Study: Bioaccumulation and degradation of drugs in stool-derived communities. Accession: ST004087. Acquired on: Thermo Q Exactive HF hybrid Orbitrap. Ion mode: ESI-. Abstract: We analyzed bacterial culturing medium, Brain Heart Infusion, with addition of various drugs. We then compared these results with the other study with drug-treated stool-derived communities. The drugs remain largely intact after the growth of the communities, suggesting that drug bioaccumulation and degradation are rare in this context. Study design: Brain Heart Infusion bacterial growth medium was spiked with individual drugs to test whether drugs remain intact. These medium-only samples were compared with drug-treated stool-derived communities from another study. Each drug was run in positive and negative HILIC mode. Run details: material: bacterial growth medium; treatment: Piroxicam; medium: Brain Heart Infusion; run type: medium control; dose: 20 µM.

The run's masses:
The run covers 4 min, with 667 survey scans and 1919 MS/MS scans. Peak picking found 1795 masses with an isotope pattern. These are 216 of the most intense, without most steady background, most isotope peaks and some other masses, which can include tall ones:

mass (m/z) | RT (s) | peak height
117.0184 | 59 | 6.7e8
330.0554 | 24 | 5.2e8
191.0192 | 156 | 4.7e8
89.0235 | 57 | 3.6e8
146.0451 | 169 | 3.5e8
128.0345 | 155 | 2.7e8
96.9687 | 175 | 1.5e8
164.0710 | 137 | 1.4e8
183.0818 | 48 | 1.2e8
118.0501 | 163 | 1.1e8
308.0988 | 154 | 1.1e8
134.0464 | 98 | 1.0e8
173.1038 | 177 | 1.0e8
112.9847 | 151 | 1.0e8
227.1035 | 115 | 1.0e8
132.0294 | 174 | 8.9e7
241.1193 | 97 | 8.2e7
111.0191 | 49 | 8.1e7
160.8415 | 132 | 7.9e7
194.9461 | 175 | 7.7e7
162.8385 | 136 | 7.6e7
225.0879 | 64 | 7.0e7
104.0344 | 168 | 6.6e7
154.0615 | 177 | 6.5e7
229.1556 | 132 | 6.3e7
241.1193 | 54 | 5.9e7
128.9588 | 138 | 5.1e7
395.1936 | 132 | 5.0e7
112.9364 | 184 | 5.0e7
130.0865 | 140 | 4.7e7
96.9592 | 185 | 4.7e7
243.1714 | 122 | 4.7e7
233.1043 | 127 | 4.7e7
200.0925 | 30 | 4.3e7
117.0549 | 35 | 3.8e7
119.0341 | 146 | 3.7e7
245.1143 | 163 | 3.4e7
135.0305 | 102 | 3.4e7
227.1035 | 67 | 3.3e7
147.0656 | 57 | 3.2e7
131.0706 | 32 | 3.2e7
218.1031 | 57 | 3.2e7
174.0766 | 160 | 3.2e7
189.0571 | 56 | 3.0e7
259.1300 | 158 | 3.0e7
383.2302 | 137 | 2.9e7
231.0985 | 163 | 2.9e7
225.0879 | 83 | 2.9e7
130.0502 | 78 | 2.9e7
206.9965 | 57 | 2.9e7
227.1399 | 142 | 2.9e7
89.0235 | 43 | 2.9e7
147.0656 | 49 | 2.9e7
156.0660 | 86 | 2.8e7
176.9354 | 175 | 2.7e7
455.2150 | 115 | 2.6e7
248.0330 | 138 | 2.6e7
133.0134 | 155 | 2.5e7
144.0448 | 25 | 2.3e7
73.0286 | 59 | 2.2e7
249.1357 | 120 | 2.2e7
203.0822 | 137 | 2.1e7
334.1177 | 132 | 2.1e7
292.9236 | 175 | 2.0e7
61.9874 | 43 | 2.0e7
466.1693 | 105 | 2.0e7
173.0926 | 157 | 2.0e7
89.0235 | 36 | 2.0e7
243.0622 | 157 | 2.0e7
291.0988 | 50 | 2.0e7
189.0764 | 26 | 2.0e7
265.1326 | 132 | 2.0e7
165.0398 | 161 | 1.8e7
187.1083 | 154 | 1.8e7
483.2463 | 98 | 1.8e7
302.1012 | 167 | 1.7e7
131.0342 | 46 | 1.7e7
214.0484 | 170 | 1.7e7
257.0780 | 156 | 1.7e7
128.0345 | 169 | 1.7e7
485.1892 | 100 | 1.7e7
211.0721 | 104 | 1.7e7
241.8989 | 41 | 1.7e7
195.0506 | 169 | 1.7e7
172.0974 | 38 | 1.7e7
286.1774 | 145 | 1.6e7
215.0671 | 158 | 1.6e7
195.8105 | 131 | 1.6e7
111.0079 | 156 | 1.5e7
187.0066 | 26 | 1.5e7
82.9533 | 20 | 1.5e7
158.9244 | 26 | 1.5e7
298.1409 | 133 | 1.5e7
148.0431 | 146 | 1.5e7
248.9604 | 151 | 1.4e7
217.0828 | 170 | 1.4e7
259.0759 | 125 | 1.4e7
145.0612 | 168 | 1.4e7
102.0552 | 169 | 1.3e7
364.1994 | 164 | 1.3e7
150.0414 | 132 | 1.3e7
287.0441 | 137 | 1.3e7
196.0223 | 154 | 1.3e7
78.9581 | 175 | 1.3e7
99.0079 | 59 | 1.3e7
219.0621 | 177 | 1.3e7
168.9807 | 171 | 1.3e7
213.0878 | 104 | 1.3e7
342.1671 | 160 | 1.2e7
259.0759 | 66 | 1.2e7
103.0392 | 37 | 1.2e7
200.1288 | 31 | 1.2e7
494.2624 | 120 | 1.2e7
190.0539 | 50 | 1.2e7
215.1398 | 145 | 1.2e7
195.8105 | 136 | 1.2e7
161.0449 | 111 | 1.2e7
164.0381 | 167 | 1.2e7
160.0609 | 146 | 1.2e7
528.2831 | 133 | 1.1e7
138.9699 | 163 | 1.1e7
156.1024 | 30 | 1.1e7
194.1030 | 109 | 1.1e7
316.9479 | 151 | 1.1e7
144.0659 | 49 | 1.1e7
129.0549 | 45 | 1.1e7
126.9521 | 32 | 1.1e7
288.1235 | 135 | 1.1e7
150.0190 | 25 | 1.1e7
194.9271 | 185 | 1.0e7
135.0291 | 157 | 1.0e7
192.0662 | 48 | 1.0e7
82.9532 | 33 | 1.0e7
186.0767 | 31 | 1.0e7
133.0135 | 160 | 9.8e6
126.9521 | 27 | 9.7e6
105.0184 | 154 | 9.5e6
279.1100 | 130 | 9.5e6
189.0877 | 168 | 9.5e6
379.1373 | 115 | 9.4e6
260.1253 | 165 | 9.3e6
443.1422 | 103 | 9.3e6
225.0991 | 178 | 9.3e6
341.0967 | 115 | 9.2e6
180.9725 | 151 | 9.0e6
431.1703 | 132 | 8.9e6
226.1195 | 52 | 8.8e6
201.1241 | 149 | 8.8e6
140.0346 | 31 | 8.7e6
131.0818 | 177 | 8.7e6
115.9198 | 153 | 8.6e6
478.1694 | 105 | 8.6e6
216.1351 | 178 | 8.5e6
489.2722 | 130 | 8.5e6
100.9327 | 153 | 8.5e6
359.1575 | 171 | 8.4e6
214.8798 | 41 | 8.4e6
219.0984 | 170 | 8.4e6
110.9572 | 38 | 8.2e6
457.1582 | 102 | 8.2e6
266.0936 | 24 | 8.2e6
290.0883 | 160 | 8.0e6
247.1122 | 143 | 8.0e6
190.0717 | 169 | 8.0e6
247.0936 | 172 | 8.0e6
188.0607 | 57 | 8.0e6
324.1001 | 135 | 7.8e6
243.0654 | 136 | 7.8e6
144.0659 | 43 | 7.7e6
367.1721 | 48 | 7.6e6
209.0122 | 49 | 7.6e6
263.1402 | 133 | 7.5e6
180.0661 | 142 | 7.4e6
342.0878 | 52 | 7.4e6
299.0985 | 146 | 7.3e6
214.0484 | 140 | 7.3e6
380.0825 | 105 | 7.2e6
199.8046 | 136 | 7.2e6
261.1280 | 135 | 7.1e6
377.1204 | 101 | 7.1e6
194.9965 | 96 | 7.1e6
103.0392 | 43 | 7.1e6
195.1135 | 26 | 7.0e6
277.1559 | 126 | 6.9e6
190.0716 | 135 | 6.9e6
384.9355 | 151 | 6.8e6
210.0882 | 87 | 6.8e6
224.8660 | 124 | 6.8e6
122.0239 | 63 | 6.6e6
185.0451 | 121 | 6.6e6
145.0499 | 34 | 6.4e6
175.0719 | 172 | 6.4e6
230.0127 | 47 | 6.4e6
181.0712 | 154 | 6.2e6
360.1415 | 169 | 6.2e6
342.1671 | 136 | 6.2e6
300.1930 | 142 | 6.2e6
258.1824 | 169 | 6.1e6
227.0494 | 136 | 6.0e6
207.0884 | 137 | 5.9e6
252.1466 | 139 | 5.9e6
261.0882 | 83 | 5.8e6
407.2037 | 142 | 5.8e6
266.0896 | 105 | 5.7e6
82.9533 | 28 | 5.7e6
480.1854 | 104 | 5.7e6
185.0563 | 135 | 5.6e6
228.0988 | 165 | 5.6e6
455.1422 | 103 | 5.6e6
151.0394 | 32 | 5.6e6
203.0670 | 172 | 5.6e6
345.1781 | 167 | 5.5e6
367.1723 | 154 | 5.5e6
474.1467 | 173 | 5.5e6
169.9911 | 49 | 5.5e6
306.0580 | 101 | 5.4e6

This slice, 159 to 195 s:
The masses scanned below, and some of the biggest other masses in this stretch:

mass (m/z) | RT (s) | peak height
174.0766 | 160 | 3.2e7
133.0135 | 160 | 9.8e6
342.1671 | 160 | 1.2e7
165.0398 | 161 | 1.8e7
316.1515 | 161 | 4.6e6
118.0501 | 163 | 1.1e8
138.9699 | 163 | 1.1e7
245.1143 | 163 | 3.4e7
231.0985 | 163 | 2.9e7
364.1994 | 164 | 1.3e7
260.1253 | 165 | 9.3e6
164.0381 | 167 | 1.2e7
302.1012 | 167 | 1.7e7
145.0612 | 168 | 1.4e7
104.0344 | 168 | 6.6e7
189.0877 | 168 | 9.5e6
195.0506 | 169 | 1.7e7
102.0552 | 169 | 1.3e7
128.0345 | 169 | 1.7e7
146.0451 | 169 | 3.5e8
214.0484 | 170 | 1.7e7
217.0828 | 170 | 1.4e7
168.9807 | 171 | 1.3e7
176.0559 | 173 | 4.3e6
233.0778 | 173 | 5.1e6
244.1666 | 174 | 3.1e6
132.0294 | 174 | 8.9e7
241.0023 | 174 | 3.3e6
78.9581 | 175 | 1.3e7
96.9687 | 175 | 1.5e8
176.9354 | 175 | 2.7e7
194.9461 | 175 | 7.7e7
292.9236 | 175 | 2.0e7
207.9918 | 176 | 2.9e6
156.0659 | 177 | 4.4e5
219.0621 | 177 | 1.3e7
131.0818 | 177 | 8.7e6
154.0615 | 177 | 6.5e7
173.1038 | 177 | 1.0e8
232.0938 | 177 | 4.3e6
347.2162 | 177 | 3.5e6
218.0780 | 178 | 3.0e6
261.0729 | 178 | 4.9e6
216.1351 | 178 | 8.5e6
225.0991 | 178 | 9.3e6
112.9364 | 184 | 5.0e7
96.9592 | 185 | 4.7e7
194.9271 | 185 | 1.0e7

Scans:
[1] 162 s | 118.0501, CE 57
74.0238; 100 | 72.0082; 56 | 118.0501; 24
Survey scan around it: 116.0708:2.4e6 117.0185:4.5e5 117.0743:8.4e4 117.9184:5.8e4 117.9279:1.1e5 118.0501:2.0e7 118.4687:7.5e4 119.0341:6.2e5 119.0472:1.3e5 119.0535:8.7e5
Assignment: [M-H]- of C4H9NO3: threonine, CC(O)C(N)C(=O)O. Likely class: Carboxylic acids and derivatives.
Structure candidates for C4H9NO3 [M-H]-, most likely first: threonine, CC(O)C(N)C(=O)O, p=93%; not listed, p=7%
Fragment ions: 118.0501 = C4H8NO3- (precursor); 74.0238 = C2H4NO2- glycinate; 72.0082 = C2H2NO2- loss of C2H6O

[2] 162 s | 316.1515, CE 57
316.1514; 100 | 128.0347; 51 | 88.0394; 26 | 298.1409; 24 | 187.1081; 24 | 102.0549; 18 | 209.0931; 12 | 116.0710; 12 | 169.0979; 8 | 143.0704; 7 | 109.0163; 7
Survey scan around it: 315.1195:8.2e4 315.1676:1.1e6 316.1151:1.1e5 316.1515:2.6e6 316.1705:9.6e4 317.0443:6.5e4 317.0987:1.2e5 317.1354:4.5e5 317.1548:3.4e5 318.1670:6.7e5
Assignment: The ion is C13H22N3O6-.
Fragment ions: 316.1514 = C13H22N3O6- (precursor); 298.1409 = C13H20N3O5- loss of H2O; 209.0931 = C10H13N2O3-; 187.1081 = C8H15N2O3-; 169.0979 = C8H13N2O2-; 143.0704 = C7H11O3-; 128.0347 = C5H6NO3-; 116.0710 = C5H10NO2-; 102.0549 = C4H8NO2-; 88.0394 = C3H6NO2-

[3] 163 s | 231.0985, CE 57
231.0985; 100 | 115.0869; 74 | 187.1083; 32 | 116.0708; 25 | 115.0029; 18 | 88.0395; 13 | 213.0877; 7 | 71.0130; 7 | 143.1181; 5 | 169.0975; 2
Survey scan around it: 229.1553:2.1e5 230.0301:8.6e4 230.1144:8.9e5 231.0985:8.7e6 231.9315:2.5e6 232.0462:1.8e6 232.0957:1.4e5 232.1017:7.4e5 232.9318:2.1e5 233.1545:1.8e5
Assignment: The ion is C9H15N2O5-. Likely class: Carboxylic acids and derivatives.
Fragment ions: 231.0985 = C9H15N2O5- (precursor); 213.0877 = C9H13N2O4- loss of H2O; 187.1083 = C8H15N2O3- loss of CO2; 143.1181 = C7H15N2O- loss of C2O4; 116.0708 = C5H10NO2-; 115.0869 = C5H11N2O-; 115.0029 = C4H3O4-; 88.0395 = C3H6NO2-; 71.0130 = C3H3O2-

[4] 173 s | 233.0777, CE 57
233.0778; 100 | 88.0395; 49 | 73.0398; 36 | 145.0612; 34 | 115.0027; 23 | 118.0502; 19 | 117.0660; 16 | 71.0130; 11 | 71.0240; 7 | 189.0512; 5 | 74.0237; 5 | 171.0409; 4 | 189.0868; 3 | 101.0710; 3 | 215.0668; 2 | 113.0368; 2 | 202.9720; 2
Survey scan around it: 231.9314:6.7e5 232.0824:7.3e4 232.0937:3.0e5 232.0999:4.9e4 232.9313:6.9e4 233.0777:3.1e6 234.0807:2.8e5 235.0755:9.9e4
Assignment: The ion is C8H13N2O6-. Likely class: Carboxylic acids and derivatives.
Fragment ions: 233.0778 = C8H13N2O6- (precursor); 215.0668 = C8H11N2O5- loss of H2O; 189.0868 = C7H13N2O4- loss of CO2; 189.0512 = C6H9N2O5- loss of C2H4O; 171.0409 = C6H7N2O4- loss of C2H6O2; 145.0612 = C5H9N2O3- loss of C3H4O3; 118.0502 = C4H8NO3-; 117.0660 = C4H9N2O2-; 115.0027 = C4H3O4-; 101.0710 = C4H9N2O-; 88.0395 = C3H6NO2-; 74.0237 = C2H4NO2-; 73.0398 = C2H5N2O-; 71.0240 = C2H3N2O-; 71.0130 = C3H3O2-

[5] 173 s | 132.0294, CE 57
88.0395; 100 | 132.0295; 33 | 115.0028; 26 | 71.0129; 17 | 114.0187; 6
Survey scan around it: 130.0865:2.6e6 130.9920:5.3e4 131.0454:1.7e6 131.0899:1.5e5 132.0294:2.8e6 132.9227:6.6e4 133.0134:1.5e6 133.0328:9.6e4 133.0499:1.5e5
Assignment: The ion is C4H6NO4-. Likely class: Carboxylic acids and derivatives.
Fragment ions: 132.0295 = C4H6NO4- (precursor); 115.0028 = C4H3O4- loss of NH3; 114.0187 = C4H4NO3- loss of H2O; 88.0395 = C3H6NO2- loss of CO2; 71.0129 = C3H3O2- loss of CH3NO2

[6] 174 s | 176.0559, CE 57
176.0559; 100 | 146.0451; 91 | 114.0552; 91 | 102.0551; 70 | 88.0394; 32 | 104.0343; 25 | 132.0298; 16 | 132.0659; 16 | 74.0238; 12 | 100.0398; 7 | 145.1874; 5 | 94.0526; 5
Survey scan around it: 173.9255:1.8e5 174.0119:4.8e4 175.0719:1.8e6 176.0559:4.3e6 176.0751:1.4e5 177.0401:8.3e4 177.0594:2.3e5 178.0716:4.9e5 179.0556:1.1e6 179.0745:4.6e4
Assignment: C6H10NO5-; most likely C6H11NO5 as [M-H]-. No structure assigned.
Structure candidates for C6H11NO5 [M-H]-, most likely first: 3-hydroxy-2-[[(2S)-2-hydroxypropanoyl]amino]propanoic acid, CC(O)C(=O)NC(CO)C(=O)O (in silico), p=15%; CC(NC(CO)C(=O)O)C(=O)O (in silico), p=4%; 2-(carboxymethylamino)-3-hydroxybutanoic acid, CC(O)C(NCC(=O)O)C(=O)O, p=4%; not listed, p=77%
Fragment ions: 176.0559 = C6H10NO5- (precursor); 146.0451 = C5H8NO4- loss of CH2O; 132.0659 = C5H10NO3- loss of CO2; 132.0298 = C4H6NO4- loss of C2H4O; 114.0552 = C5H8NO2- loss of CH2O3; 104.0343 = C3H6NO3- loss of C3H4O2; 102.0551 = C4H8NO2- loss of C2H2O3; 100.0398 = C4H6NO2- loss of C2H4O3; 88.0394 = C3H6NO2- loss of C3H4O3; 74.0238 = C2H4NO2-

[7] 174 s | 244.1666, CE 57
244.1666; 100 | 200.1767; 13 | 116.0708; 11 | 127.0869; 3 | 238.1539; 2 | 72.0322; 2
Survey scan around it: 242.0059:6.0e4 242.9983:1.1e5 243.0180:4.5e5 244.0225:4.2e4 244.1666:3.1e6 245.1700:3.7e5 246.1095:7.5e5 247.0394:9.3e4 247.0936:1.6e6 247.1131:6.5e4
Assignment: The ion is C11H22N3O3-.
Fragment ions: 244.1666 = C11H22N3O3- (precursor); 200.1767 = C10H22N3O- loss of CO2; 127.0869 = C6H11N2O-; 116.0708 = C5H10NO2-

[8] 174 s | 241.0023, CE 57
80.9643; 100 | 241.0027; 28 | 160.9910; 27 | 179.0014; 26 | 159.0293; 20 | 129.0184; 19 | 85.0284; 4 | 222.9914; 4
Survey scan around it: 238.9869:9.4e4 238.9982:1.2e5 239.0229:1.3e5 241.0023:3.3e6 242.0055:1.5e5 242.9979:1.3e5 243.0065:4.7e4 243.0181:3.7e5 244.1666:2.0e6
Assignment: The ion is C6H9O8S-.
Fragment ions: 241.0027 = C6H9O8S- (precursor); 179.0014 = C5H7O5S- loss of CH2O3; 160.9910 = C5H5O4S- loss of CH4O4; 159.0293 = C6H7O5- loss of H2O3S; 129.0184 = C5H5O4-; 80.9643 = HO3S-

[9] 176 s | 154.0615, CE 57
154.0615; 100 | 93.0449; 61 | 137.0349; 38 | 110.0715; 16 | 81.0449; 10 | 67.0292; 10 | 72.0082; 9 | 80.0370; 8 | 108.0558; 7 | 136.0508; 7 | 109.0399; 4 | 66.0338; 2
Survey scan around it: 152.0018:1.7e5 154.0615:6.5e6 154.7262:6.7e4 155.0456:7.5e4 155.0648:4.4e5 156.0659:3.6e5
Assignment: Level 2: histidine | C6H9N3O2 | [M-H]- | C(c1cnc[nH]1)C(N)C(=O)O Isomers are not excluded. Class: Carboxylic acids and derivatives.
Fragment ions: 154.0615 = C6H8N3O2- (precursor); 137.0349 = C6H5N2O2- loss of NH3; 136.0508 = C6H6N3O- loss of H2O; 110.0715 = C5H8N3- loss of CO2; 109.0399 = C5H5N2O- loss of CH3NO; 108.0558 = C5H6N3- loss of CH2O2; 93.0449 = C5H5N2- loss of CH3NO2; 81.0449 = C4H5N2- from *Cc1cnc[nH]1; 72.0082 = C2H2NO2- loss of C4H6N2; 67.0292 = C3H3N2- loss of C3H5NO2; 66.0338 = C4H4N- loss of C2H4N2O2

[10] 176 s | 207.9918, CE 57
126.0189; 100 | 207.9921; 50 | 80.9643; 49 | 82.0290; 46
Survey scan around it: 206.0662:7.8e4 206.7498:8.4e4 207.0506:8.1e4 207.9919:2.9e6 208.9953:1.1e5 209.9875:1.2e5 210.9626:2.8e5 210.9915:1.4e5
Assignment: The ion is C5H6NO6S-.
Fragment ions: 207.9921 = C5H6NO6S- (precursor); 126.0189 = C5H4NO3- loss of H2O3S; 82.0290 = C4H4NO-; 80.9643 = HO3S-

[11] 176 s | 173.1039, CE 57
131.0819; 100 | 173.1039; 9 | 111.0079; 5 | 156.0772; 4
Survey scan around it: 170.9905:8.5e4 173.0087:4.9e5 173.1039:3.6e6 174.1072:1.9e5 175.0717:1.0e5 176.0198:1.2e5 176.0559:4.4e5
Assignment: The ion is C6H13N4O2-.
Fragment ions: 173.1039 = C6H13N4O2- (precursor); 131.0819 = C5H11N2O2- loss of CH2N2

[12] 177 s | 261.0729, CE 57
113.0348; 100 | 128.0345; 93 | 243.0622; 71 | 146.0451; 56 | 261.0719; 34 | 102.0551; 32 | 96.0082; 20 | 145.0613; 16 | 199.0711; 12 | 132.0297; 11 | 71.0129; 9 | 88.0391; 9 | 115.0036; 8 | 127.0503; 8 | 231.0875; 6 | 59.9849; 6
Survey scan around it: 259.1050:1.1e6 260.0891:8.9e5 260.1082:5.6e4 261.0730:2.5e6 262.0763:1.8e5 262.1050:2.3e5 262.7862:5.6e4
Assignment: [M-H]-, C9H14N2O7, NC(CC(=O)O)C(=O)NC(CCC(=O)O)C(=O)O, Asp-Glu [level 2]. (Carboxylic acids and derivatives).
Fragment ions: 261.0719 = C9H13N2O7- (precursor); 243.0622 = C9H11N2O6- loss of H2O; 199.0711 = C8H11N2O4- loss of CH2O3; 146.0451 = C5H8NO4- from *NC(CCC(=O)O)C(=O)O; 128.0345 = C5H6NO3-; 113.0348 = C4H5N2O2-; 102.0551 = C4H8NO2-; 96.0082 = C4H2NO2-

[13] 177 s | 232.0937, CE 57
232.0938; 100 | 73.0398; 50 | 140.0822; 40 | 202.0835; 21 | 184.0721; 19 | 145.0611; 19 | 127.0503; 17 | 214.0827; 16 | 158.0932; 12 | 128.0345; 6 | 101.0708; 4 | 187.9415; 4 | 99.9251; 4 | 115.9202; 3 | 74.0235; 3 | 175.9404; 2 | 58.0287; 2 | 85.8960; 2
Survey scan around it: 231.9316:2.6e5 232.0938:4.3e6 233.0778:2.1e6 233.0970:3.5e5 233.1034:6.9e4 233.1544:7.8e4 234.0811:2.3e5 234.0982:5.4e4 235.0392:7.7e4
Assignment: The ion is C8H14N3O5-. Likely class: Carboxylic acids and derivatives.
Fragment ions: 232.0938 = C8H14N3O5- (precursor); 214.0827 = C8H12N3O4- loss of H2O; 202.0835 = C7H12N3O4- loss of CH2O; 184.0721 = C7H10N3O3- loss of CH4O2; 158.0932 = C6H12N3O2- loss of C2H2O3; 145.0611 = C5H9N2O3- loss of C3H5NO2; 140.0822 = C6H10N3O- loss of C2H4O4; 128.0345 = C5H6NO3-; 127.0503 = C5H7N2O2-; 101.0708 = C4H9N2O-; 74.0235 = C2H4NO2-; 73.0398 = C2H5N2O-; 58.0287 = C2H4NO-

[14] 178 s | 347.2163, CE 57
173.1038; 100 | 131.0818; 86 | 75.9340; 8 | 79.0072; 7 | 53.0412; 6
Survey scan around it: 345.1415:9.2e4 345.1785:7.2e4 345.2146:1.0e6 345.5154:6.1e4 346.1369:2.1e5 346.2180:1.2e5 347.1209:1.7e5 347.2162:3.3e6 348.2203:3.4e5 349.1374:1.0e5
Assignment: The ion is C12H27N8O4-. Likely class: Carboxylic acids and derivatives. This ion alone may not settle the call.
Fragment ions: 173.1038 = C6H13N4O2-; 131.0818 = C5H11N2O2-

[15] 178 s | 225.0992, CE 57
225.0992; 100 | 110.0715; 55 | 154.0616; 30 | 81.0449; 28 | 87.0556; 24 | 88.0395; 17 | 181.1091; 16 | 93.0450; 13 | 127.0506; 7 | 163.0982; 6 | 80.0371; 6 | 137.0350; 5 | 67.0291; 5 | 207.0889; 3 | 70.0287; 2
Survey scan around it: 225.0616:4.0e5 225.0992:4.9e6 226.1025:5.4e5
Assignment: C9H13N4O3-; most likely C9H14N4O3 as [M-H]-. No structure assigned. Likely class: Carboxylic acids and derivatives.
Structure candidates for C9H14N4O3 [M-H]-, most likely first: Alanylhistidine, CC(N)C(=O)NC(Cc1cnc[nH]1)C(=O)O, p=42%; Carnosine, NCCC(=O)NC(Cc1cnc[nH]1)C(=O)O, p=34%; not listed, p=24%
Fragment ions: 225.0992 = C9H13N4O3- (precursor); 207.0889 = C9H11N4O2- loss of H2O; 181.1091 = C8H13N4O- loss of CO2; 163.0982 = C8H11N4- loss of CH2O3; 154.0616 = C6H8N3O2- loss of C3H5NO; 137.0350 = C6H5N2O2- loss of C3H8N2O; 127.0506 = C5H7N2O2- loss of C4H6N2O; 110.0715 = C5H8N3-; 93.0450 = C5H5N2-; 88.0395 = C3H6NO2-; 87.0556 = C3H7N2O-; 81.0449 = C4H5N2-; 67.0291 = C3H3N2-

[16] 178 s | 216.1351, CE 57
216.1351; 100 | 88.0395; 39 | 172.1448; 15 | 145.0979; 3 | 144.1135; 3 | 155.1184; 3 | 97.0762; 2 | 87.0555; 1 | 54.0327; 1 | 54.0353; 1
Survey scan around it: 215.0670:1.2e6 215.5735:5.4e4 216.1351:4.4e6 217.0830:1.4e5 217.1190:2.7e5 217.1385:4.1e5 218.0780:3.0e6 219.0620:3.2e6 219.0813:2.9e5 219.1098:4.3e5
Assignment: The ion is C9H18N3O3-. Likely class: Carboxylic acids and derivatives. Possibly formed in the source.
Fragment ions: 216.1351 = C9H18N3O3- (precursor); 172.1448 = C8H18N3O- loss of CO2; 155.1184 = C8H15N2O- loss of CH3NO2; 145.0979 = C6H13N2O2- loss of C3H5NO; 144.1135 = C6H14N3O- loss of C3H4O2; 97.0762 = C5H9N2-; 88.0395 = C3H6NO2-

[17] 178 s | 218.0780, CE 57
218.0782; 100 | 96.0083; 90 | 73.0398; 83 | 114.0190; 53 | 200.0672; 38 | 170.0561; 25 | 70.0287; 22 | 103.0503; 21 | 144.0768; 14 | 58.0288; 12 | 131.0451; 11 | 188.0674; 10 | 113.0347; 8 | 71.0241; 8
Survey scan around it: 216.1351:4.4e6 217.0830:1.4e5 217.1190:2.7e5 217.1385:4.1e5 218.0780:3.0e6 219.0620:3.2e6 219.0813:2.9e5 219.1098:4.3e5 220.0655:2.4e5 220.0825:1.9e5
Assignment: The ion is C7H12N3O5-. Likely class: Carboxylic acids and derivatives.
Fragment ions: 218.0782 = C7H12N3O5- (precursor); 200.0672 = C7H10N3O4- loss of H2O; 188.0674 = C6H10N3O4- loss of CH2O; 170.0561 = C6H8N3O3- loss of CH4O2; 144.0768 = C5H10N3O2- loss of C2H2O3; 131.0451 = C4H7N2O3- loss of C3H5NO2; 114.0190 = C4H4NO3-; 113.0347 = C4H5N2O2-; 103.0503 = C3H7N2O2-; 96.0083 = C4H2NO2-; 73.0398 = C2H5N2O-; 71.0241 = C2H3N2O-; 70.0287 = C3H4NO-; 58.0288 = C2H4NO-

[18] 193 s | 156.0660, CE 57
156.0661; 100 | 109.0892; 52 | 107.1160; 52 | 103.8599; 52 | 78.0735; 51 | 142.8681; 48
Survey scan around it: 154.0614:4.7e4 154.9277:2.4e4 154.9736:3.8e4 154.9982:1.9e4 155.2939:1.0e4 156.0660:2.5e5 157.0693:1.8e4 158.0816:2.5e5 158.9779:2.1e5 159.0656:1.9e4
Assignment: Tentative composition C7H10NO3-. Some main peaks are unassigned, so the spectrum may be mixed.

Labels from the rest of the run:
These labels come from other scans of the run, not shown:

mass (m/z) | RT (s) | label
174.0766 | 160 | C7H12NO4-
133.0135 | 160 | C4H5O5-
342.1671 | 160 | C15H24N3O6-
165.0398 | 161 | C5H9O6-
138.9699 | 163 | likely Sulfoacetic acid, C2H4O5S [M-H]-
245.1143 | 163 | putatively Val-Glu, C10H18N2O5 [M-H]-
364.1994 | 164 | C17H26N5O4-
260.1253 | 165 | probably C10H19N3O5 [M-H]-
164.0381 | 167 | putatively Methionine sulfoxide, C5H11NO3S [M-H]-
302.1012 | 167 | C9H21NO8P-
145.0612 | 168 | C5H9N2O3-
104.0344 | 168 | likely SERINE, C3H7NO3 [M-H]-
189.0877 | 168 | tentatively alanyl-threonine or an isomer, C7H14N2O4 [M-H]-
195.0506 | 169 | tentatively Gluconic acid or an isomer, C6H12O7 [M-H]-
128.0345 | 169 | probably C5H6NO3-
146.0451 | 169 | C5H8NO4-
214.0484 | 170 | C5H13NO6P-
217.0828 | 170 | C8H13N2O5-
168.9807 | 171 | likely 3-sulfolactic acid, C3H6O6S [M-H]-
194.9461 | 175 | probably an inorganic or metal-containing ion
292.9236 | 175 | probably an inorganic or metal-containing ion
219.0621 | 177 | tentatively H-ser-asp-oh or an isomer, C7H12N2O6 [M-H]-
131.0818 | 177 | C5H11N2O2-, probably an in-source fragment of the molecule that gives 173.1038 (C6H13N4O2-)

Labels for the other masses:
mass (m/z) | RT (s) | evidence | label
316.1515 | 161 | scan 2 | C13H22N3O6-
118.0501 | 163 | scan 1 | threonine, C4H9NO3 [M-H]-
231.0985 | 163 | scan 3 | C9H15N2O5-
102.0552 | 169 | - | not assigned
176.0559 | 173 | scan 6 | probably C6H11NO5 [M-H]-
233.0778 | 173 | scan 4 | C8H13N2O6-
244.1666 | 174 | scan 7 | C11H22N3O3-
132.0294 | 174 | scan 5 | C4H6NO4-
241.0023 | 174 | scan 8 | C6H9O8S-
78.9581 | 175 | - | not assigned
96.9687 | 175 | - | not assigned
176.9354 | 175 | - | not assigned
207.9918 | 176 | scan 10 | C5H6NO6S-
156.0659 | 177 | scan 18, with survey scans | probably an isotope peak of 154.0615, and not the ion that its scan alone suggests
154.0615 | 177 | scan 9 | putatively histidine, C6H9N3O2 [M-H]-
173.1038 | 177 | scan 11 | C6H13N4O2-
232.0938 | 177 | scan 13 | C8H14N3O5-
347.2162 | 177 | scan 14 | probably C12H27N8O4-
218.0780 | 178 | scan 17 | C7H12N3O5-
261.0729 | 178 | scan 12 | putatively Asp-Glu, C9H14N2O7 [M-H]-
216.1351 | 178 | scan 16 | C9H18N3O3-
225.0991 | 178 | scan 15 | probably C9H14N4O3 [M-H]-
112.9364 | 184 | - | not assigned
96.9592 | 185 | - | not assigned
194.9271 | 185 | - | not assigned